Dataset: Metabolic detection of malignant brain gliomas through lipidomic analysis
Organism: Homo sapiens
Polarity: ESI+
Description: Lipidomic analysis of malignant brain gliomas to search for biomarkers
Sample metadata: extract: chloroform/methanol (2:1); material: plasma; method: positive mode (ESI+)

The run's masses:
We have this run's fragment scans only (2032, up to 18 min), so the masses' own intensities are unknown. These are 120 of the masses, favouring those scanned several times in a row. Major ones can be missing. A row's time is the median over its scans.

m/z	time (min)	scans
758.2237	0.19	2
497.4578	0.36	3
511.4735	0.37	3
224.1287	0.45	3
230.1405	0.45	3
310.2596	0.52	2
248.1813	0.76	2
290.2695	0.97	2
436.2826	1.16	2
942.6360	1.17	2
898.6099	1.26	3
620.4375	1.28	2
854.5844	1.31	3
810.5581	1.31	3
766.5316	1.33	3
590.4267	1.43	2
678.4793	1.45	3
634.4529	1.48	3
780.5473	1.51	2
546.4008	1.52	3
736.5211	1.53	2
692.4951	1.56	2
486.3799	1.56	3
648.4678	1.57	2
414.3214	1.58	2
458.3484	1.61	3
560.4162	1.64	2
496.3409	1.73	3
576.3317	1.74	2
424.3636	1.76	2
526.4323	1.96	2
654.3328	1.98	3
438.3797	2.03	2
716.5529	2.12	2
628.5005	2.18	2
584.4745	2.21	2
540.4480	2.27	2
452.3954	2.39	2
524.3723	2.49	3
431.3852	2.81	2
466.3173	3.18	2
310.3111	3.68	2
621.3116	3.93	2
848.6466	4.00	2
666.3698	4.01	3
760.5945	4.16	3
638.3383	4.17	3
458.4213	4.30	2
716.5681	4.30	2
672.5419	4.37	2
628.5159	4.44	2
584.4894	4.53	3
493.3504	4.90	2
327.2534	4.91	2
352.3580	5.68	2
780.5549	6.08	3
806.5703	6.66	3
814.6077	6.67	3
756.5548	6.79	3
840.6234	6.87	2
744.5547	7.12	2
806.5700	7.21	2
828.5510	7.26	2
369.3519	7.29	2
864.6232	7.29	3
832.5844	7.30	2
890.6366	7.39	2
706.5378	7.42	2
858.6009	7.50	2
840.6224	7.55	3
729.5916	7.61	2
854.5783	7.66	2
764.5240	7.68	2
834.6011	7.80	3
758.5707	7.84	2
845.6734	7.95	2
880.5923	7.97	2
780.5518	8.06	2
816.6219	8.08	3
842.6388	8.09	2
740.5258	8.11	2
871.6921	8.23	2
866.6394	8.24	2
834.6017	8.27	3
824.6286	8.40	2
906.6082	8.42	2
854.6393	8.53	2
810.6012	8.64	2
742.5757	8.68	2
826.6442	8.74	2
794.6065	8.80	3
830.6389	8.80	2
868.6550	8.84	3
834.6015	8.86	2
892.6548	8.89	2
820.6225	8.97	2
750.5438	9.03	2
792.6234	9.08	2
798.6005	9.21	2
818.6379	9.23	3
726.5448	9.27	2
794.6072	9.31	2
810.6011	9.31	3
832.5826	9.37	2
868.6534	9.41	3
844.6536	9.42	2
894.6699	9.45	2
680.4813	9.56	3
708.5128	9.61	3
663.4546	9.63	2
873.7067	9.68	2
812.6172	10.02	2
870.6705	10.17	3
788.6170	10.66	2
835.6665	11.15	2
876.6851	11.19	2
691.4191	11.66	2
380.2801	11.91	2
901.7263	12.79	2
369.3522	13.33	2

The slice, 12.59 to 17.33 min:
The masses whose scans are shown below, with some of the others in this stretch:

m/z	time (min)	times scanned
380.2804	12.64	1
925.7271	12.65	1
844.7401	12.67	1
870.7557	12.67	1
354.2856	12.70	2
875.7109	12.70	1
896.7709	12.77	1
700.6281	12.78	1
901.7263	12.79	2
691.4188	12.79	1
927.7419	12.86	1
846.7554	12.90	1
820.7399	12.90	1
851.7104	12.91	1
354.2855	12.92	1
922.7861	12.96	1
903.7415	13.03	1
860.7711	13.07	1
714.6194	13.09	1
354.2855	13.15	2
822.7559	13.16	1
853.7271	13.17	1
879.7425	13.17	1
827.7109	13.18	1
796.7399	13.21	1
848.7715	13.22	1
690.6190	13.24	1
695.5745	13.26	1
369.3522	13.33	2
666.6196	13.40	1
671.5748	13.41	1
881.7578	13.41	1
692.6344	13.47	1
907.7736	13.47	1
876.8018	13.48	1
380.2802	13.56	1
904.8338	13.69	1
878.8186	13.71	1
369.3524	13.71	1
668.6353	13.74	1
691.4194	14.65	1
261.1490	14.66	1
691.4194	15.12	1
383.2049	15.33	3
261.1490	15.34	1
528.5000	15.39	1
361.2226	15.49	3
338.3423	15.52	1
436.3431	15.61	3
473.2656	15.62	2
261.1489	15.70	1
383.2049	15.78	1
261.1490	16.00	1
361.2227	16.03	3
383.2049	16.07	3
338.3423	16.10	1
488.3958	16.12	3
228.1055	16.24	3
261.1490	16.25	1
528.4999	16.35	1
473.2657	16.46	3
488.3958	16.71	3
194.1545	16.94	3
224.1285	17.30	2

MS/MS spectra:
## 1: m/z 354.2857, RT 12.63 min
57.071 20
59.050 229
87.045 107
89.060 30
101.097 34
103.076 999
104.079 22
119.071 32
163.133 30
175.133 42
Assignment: Ion C17H40NO6+, likely [M+NH4]+ of C17H36O6; structure open. (p = 0.95). Class: Organooxygen compounds.
Ranked candidates for C17H36O6 [M+NH4]+: CCCCOCCOCCOCOCCOCCOCCCC, p=0.42; none of these, p=0.58
Peaks: 59.050 = C3H7O+; 87.045 = C4H7O2+; 103.076 = C5H11O2+; 175.133 = C9H19O3+

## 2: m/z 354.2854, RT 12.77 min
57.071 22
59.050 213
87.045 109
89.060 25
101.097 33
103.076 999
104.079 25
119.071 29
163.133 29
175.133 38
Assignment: Ion C17H40NO6+, likely [M+NH4]+ of C17H36O6; structure open. (p = 0.95). Class: Organooxygen compounds.
Ranked candidates for C17H36O6 [M+NH4]+: CCCCOCCOCCOCOCCOCCOCCCC, p=0.42; none of these, p=0.58
Peaks: 59.050 = C3H7O+; 87.045 = C4H7O2+; 103.076 = C5H11O2+

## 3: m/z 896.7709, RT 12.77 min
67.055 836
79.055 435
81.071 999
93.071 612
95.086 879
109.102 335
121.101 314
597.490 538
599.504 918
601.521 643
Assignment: triacylglycerol; TG 54:6; C57H98O6; [M+NH4]+.
Peaks: 67.055 = C5H7+; 79.055 = C6H7+; 81.071 = C6H9+; 93.071 = C7H9+; 95.086 = C7H11+; 109.102 = C8H13+; 121.101 = C9H13+; 597.490 = C39H65O4+; 601.521 = C39H69O4+

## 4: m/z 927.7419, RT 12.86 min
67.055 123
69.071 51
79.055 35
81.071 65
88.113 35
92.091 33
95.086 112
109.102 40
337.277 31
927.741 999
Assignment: Best ion formula, uncertain: C59H100NaO6+.
Peaks: 67.055 = C5H7+; 69.071 = C5H9+; 79.055 = C6H7+; 81.071 = C6H9+; 95.086 = C7H11+; 109.102 = C8H13+; 337.277 = C21H37O3+; 927.741 = C59H100NaO6+ (precursor)

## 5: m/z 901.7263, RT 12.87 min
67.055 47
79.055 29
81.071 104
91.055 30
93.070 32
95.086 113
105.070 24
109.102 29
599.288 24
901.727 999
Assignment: Appears at about the same time as scan 3, and the two masses fit one molecule, C57H98O6, as [M+NH4]+ there and [M+Na]+ here. The ion is then C57H98NaO6+.
Peaks: 67.055 = C5H7+; 79.055 = C6H7+; 81.071 = C6H9+; 91.055 = C7H7+; 93.070 = C7H9+; 95.086 = C7H11+; 105.070 = C8H9+; 109.102 = C8H13+; 901.727 = C57H98NaO6+ (precursor)

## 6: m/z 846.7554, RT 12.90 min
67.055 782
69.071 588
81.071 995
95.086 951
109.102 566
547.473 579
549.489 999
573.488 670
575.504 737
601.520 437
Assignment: The ion is C53H100NO6+. (p = 1.00). Class: Glycerolipids.
Peaks: 67.055 = C5H7+; 69.071 = C5H9+; 81.071 = C6H9+; 95.086 = C7H11+; 109.102 = C8H13+; 547.473 = C35H63O4+; 549.489 = C35H65O4+; 573.488 = C37H65O4+; 575.504 = C37H67O4+; 601.520 = C39H69O4+

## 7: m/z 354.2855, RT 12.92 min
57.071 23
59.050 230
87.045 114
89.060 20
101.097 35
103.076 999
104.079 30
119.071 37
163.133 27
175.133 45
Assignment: Ion C17H40NO6+, likely [M+NH4]+ of C17H36O6; structure open. (p = 0.95). Class: Organooxygen compounds.
Ranked candidates for C17H36O6 [M+NH4]+: CCCCOCCOCCOCOCCOCCOCCCC, p=0.42; none of these, p=0.58
Peaks: 59.050 = C3H7O+; 87.045 = C4H7O2+; 103.076 = C5H11O2+; 175.133 = C9H19O3+

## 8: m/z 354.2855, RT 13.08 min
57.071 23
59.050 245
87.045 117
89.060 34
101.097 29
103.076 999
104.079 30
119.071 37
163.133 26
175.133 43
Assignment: Ion C17H40NO6+, likely [M+NH4]+ of C17H36O6; structure open. (p = 0.95). Class: Organooxygen compounds.
Ranked candidates for C17H36O6 [M+NH4]+: CCCCOCCOCCOCOCCOCCOCCCC, p=0.42; none of these, p=0.58
Peaks: 59.050 = C3H7O+; 87.045 = C4H7O2+; 103.076 = C5H11O2+; 175.133 = C9H19O3+

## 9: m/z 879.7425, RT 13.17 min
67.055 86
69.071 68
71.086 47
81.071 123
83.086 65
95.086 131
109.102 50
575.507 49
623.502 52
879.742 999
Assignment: Ion C55H100NaO6+, likely [M+Na]+ of C55H100O6; structure open. (p = 0.90).
Peaks: 67.055 = C5H7+; 69.071 = C5H9+; 71.086 = C5H11+; 81.071 = C6H9+; 83.086 = C6H11+; 95.086 = C7H11+; 109.102 = C8H13+; 575.507 = C37H67O4+; 623.502 = C39H68NaO4+; 879.742 = C55H100NaO6+ (precursor)

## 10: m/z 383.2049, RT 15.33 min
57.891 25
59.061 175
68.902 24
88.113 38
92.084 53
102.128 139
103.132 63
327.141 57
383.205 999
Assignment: Best ion formula, uncertain: C18H32NaO7+. A better scan would help confirm this.

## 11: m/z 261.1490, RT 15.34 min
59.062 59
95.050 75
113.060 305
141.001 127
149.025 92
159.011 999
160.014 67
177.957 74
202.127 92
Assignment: Low-mass fragments fit 113.060 C6H9O2+, 95.050 C6H7O+.

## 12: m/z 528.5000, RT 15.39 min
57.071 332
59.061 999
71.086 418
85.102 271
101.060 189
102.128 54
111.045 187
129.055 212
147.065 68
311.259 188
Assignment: Ion C32H66NO4+, likely [M+NH4]+ of C32H62O4; structure open. (p = 0.91).
Ranked candidates for C32H62O4 [M+NH4]+: bis(11-methyldodecyl) hexanedioate, CC(C)CCCCCCCCCCOC(=O)CCCCC(=O)OCCCCCCCCCCC(C)C, p=0.16; ditridecyl hexanedioate, CCCCCCCCCCCCCOC(=O)CCCCC(=O)OCCCCCCCCCCCCC, p=0.12; none of these, p=0.72
Peaks: 57.071 = C4H9+; 71.086 = C5H11+; 85.102 = C6H13+; 101.060 = C5H9O2+; 111.045 = C6H7O2+; 129.055 = C6H9O3+; 147.065 = C6H11O4+

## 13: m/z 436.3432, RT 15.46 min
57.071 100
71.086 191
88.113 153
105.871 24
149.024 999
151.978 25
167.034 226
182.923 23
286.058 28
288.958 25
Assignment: Ion C26H46NO4+, likely [M+NH4]+ of C26H42O4; structure open. (p = 0.91).
Ranked candidates for C26H42O4 [M+NH4]+: Dinonyl phthalate, CCCCCCCCCOC(=O)c1ccccc1C(=O)OCCCCCCCCC, p=0.11; Octyl decyl phthalate, CCCCCCCCCCOC(=O)c1ccccc1C(=O)OCCCCCCCC, p=0.05; 1-O-heptyl 2-O-undecyl benzene-1,2-dicarboxylate, CCCCCCCCCCCOC(=O)c1ccccc1C(=O)OCCCCCCC, p=0.04; bis(2-ethylheptyl) benzene-1,2-dicarboxylate, CCCCCC(CC)COC(=O)c1ccccc1C(=O)OCC(CC)CCCCC, p=0.03; none of these, p=0.77
Peaks: 57.071 = C4H9+; 71.086 = C5H11+; 149.024 = C8H5O3+; 167.034 = C8H7O4+

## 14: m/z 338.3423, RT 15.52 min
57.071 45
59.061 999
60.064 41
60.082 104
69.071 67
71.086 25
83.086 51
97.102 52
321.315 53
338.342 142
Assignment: Best ion formula, uncertain: C22H44NO+. This spectrum alone may not be enough to confirm it. Some main peaks are unassigned, so the spectrum may be mixed.

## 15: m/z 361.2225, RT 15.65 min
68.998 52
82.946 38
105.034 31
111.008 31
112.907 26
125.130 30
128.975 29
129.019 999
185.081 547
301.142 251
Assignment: [M+H]+ of C18H32O7, probably Tributyl citrate, CCCCOC(=O)CC(O)(CC(=O)OCCCC)C(=O)OCCCC. (p = 0.86). Class: Carboxylic acids and derivatives.
Ranked candidates for C18H32O7 [M+H]+: Tributyl citrate, CCCCOC(=O)CC(O)(CC(=O)OCCCC)C(=O)OCCCC, p=0.86; tris(2-methylpropyl) 2-hydroxypropane-1,2,3-tricarboxylate, CC(C)COC(=O)CC(O)(CC(=O)OCC(C)C)C(=O)OCC(C)C, p=0.04; none of these, p=0.10
Peaks: 68.998 = C3HO2+; 129.019 = C5H5O4+; 185.081 = C9H13O4+

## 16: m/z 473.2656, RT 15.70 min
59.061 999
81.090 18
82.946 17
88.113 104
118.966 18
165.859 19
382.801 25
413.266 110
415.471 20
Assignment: Candidate ion formulas, none certain: C26H37N2O6+, score 0.58. If C26H37N2O6+: fragments: 88.113 C5H14N+, 59.061 C2H7N2+.

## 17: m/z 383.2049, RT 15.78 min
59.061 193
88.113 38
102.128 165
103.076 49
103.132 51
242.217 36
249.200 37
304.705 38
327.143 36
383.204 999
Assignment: Best ion formula, uncertain: C18H32NaO7+. A better scan would help confirm this.

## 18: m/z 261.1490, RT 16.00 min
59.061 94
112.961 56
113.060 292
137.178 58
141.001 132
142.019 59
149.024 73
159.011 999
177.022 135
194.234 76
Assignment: Low-mass fragments fit 113.060 C6H9O2+, 59.061 C2H7N2+.

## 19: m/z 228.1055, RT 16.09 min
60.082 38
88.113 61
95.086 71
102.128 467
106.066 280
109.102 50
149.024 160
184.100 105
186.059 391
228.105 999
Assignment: Best ion formula, uncertain: C11H18NO2S+. This spectrum alone may not be enough to confirm it. (p = 0.79).
Peaks: 60.082 = C3H10N+; 88.113 = C5H14N+; 95.086 = C7H11+; 106.066 = C7H8N+; 109.102 = C8H13+; 186.059 = C8H12NO2S+ loss of C3H6; 228.105 = C11H18NO2S+ (precursor)

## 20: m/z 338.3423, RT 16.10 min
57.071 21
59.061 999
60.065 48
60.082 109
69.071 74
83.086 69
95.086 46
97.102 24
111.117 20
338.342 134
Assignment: Best ion formula, uncertain: C22H44NO+. This spectrum alone may not be enough to confirm it. Some main peaks are unassigned, so the spectrum may be mixed.

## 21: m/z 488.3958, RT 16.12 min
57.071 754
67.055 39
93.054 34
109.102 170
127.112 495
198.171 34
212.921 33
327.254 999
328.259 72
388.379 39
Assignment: Best ion formula, uncertain: C27H54NO6+.
Peaks: 57.071 = C4H9+; 109.102 = C8H13+; 127.112 = C8H15O+; 327.254 = C19H35O4+

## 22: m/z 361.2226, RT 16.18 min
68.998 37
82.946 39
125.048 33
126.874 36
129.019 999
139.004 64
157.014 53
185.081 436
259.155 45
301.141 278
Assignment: [M+H]+ of C18H32O7, probably Tributyl citrate, CCCCOC(=O)CC(O)(CC(=O)OCCCC)C(=O)OCCCC. (p = 0.86).
Ranked candidates for C18H32O7 [M+H]+: Tributyl citrate, CCCCOC(=O)CC(O)(CC(=O)OCCCC)C(=O)OCCCC, p=0.86; tris(2-methylpropyl) 2-hydroxypropane-1,2,3-tricarboxylate, CC(C)COC(=O)CC(O)(CC(=O)OCC(C)C)C(=O)OCC(C)C, p=0.04; none of these, p=0.10
Peaks: 129.019 = C5H5O4+; 157.014 = C6H5O5+; 185.081 = C9H13O4+; 259.155 = C13H23O5+

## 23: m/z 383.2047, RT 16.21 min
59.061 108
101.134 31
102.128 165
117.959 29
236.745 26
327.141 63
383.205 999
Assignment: Best ion formula, uncertain: C18H32NaO7+. A better scan would help confirm this.

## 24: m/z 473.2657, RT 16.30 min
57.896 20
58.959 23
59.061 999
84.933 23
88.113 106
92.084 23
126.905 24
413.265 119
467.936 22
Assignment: Low-mass fragments fit 88.113 C5H14N+, 59.061 C2H7N2+.

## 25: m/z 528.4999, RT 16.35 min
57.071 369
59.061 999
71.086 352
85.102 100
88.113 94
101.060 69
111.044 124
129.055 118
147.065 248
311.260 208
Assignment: Ion C32H66NO4+, likely [M+NH4]+ of C32H62O4; structure open. (p = 0.90). Class: Fatty Acyls.
Ranked candidates for C32H62O4 [M+NH4]+: bis(11-methyldodecyl) hexanedioate, CC(C)CCCCCCCCCCOC(=O)CCCCC(=O)OCCCCCCCCCCC(C)C, p=0.16; ditridecyl hexanedioate, CCCCCCCCCCCCCOC(=O)CCCCC(=O)OCCCCCCCCCCCCC, p=0.12; none of these, p=0.72
Peaks: 57.071 = C4H9+; 71.086 = C5H11+; 85.102 = C6H13+; 101.060 = C5H9O2+; 111.044 = C6H7O2+; 129.055 = C6H9O3+; 147.065 = C6H11O4+

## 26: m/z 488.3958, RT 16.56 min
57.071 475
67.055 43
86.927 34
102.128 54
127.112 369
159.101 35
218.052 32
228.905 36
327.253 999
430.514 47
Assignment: Best ion formula, uncertain: C27H54NO6+.
Peaks: 57.071 = C4H9+; 67.055 = C5H7+; 127.112 = C8H15O+; 327.253 = C19H35O4+

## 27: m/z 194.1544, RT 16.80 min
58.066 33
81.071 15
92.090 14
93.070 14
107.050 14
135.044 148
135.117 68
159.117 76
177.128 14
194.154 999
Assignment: Ion C12H20NO+, likely [M+H]+ of C12H19NO; structure open. (p = 0.72).
Peaks: 58.066 = C3H8N+; 81.071 = C6H9+; 93.070 = C7H9+; 107.050 = C7H7O+ loss of C5H13N; 135.117 = C10H15+ loss of C2H5NO; 159.117 = C12H15+ loss of H2O + NH3; 177.128 = C12H17O+ loss of NH3; 194.154 = C12H20NO+ (precursor)

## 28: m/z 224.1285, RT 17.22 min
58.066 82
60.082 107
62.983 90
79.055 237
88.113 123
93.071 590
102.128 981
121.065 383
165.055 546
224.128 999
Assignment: The ion is C12H18NO3+. (p = 1.00).
Peaks: 58.066 = C3H8N+; 60.082 = C3H10N+; 79.055 = C6H7+; 88.113 = C5H14N+; 93.071 = C7H9+; 121.065 = C8H9O+; 165.055 = C9H9O3+ loss of C3H9N; 224.128 = C12H18NO3+ (precursor)

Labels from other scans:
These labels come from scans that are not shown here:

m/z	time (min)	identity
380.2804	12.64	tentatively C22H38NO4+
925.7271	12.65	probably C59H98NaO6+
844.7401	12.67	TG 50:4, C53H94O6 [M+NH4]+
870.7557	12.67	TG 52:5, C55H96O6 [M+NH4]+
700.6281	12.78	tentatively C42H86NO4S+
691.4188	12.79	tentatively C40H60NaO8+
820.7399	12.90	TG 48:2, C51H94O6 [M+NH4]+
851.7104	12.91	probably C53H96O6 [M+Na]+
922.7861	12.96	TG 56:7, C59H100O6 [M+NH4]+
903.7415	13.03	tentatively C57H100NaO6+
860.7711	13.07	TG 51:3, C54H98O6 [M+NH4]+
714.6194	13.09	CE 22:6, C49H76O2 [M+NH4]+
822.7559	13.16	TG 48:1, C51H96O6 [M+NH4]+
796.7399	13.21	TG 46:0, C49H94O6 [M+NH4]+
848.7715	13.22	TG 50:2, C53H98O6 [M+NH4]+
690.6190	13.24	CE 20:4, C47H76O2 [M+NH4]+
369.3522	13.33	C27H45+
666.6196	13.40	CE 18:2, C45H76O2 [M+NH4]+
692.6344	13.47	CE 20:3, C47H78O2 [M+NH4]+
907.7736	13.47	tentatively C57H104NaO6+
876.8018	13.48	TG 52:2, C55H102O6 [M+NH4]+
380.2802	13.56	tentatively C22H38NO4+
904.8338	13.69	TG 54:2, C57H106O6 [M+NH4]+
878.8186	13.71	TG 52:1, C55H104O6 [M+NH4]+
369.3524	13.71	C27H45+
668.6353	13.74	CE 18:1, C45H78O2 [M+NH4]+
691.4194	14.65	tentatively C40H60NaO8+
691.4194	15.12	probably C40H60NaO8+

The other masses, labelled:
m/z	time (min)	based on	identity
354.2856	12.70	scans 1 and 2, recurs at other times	probably C17H36O6 [M+NH4]+ (perhaps background, or a peak's tail)
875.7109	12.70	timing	probably [M+Na]+ of the molecule that gives 870.7557 (TG 52:5)
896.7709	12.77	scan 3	TG 54:6, C57H98O6 [M+NH4]+
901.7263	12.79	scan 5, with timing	probably [M+Na]+ of the molecule that gives 896.7709 (TG 54:6)
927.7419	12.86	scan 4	tentatively C59H100NaO6+
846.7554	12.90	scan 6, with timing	probably [M+NH4]+ of the molecule that gives 851.7104 (C53H96O6)
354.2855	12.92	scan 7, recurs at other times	probably C17H36O6 [M+NH4]+ (perhaps background, or a peak's tail)
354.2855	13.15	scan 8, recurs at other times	probably C17H36O6 [M+NH4]+ (perhaps background, or a peak's tail)
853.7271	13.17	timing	probably [M+Na]+ of the molecule that gives 848.7715 (TG 50:2)
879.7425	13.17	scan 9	probably C55H100O6 [M+Na]+
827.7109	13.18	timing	probably [M+Na]+ of the molecule that gives 822.7559 (TG 48:1)
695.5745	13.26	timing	probably [M+Na]+ of the molecule that gives 690.6190 (CE 20:4)
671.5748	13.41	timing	probably [M+Na]+ of the molecule that gives 666.6196 (CE 18:2)
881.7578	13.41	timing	probably [M+Na]+ of the molecule that gives 876.8018 (TG 52:2)
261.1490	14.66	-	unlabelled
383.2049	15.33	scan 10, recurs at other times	tentatively C18H32NaO7+ (perhaps background, or a peak's tail)
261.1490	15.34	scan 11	unlabelled
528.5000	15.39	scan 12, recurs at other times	probably C32H62O4 [M+NH4]+ (perhaps background, or a peak's tail)
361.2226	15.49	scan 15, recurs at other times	likely Tributyl citrate, C18H32O7 [M+H]+, usually a lab contaminant (perhaps background, or a peak's tail)
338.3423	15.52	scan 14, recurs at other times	tentatively C22H44NO+ (the spectrum may be mixed) (perhaps background, or a peak's tail)
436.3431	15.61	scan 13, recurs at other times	probably C26H42O4 [M+NH4]+ (perhaps background, or a peak's tail)
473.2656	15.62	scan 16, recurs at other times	unlabelled (perhaps background, or a peak's tail)
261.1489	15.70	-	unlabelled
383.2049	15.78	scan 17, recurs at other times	tentatively C18H32NaO7+ (perhaps background, or a peak's tail)
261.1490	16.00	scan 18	unlabelled
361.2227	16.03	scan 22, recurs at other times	likely Tributyl citrate, C18H32O7 [M+H]+, usually a lab contaminant (perhaps background, or a peak's tail)
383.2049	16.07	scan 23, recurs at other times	tentatively C18H32NaO7+ (perhaps background, or a peak's tail)
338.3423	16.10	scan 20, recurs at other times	tentatively C22H44NO+ (the spectrum may be mixed) (perhaps background, or a peak's tail)
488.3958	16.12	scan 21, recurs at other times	tentatively C27H54NO6+ (perhaps background, or a peak's tail)
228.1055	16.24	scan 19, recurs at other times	tentatively C11H18NO2S+ (perhaps background, or a peak's tail)
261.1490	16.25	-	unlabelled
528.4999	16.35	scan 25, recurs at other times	probably C32H62O4 [M+NH4]+ (perhaps background, or a peak's tail)
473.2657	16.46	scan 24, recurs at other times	unlabelled (perhaps background, or a peak's tail)
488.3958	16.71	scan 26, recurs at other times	tentatively C27H54NO6+ (perhaps background, or a peak's tail)
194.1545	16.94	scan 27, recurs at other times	probably C12H19NO [M+H]+ (perhaps background, or a peak's tail)
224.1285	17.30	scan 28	C12H18NO3+

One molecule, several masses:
- At 12.67 min, 2 masses probably come from one molecule, TG 52:5 (C55H96O6): 870.7557 [M+NH4]+ and 875.7109 [M+Na]+.
- At 12.77 min, 2 masses probably come from one molecule, TG 54:6 (C57H98O6): 896.7709 [M+NH4]+ and 901.7263 [M+Na]+.
- At 12.91 min, 2 masses probably come from one molecule, C53H96O6: 851.7104 [M+Na]+ and 846.7554 [M+NH4]+.
- At 13.16 min, 2 masses probably come from one molecule, TG 48:1 (C51H96O6): 822.7559 [M+NH4]+ and 827.7109 [M+Na]+.
- At 13.22 min, 2 masses probably come from one molecule, TG 50:2 (C53H98O6): 848.7715 [M+NH4]+ and 853.7271 [M+Na]+.
- At 13.24 min, 2 masses probably come from one molecule, CE 20:4 (C47H76O2): 690.6190 [M+NH4]+ and 695.5745 [M+Na]+.
- At 13.40 min, 2 masses probably come from one molecule, CE 18:2 (C45H76O2): 666.6196 [M+NH4]+ and 671.5748 [M+Na]+.
- At 13.48 min, 2 masses probably come from one molecule, TG 52:2 (C55H102O6): 876.8018 [M+NH4]+ and 881.7578 [M+Na]+.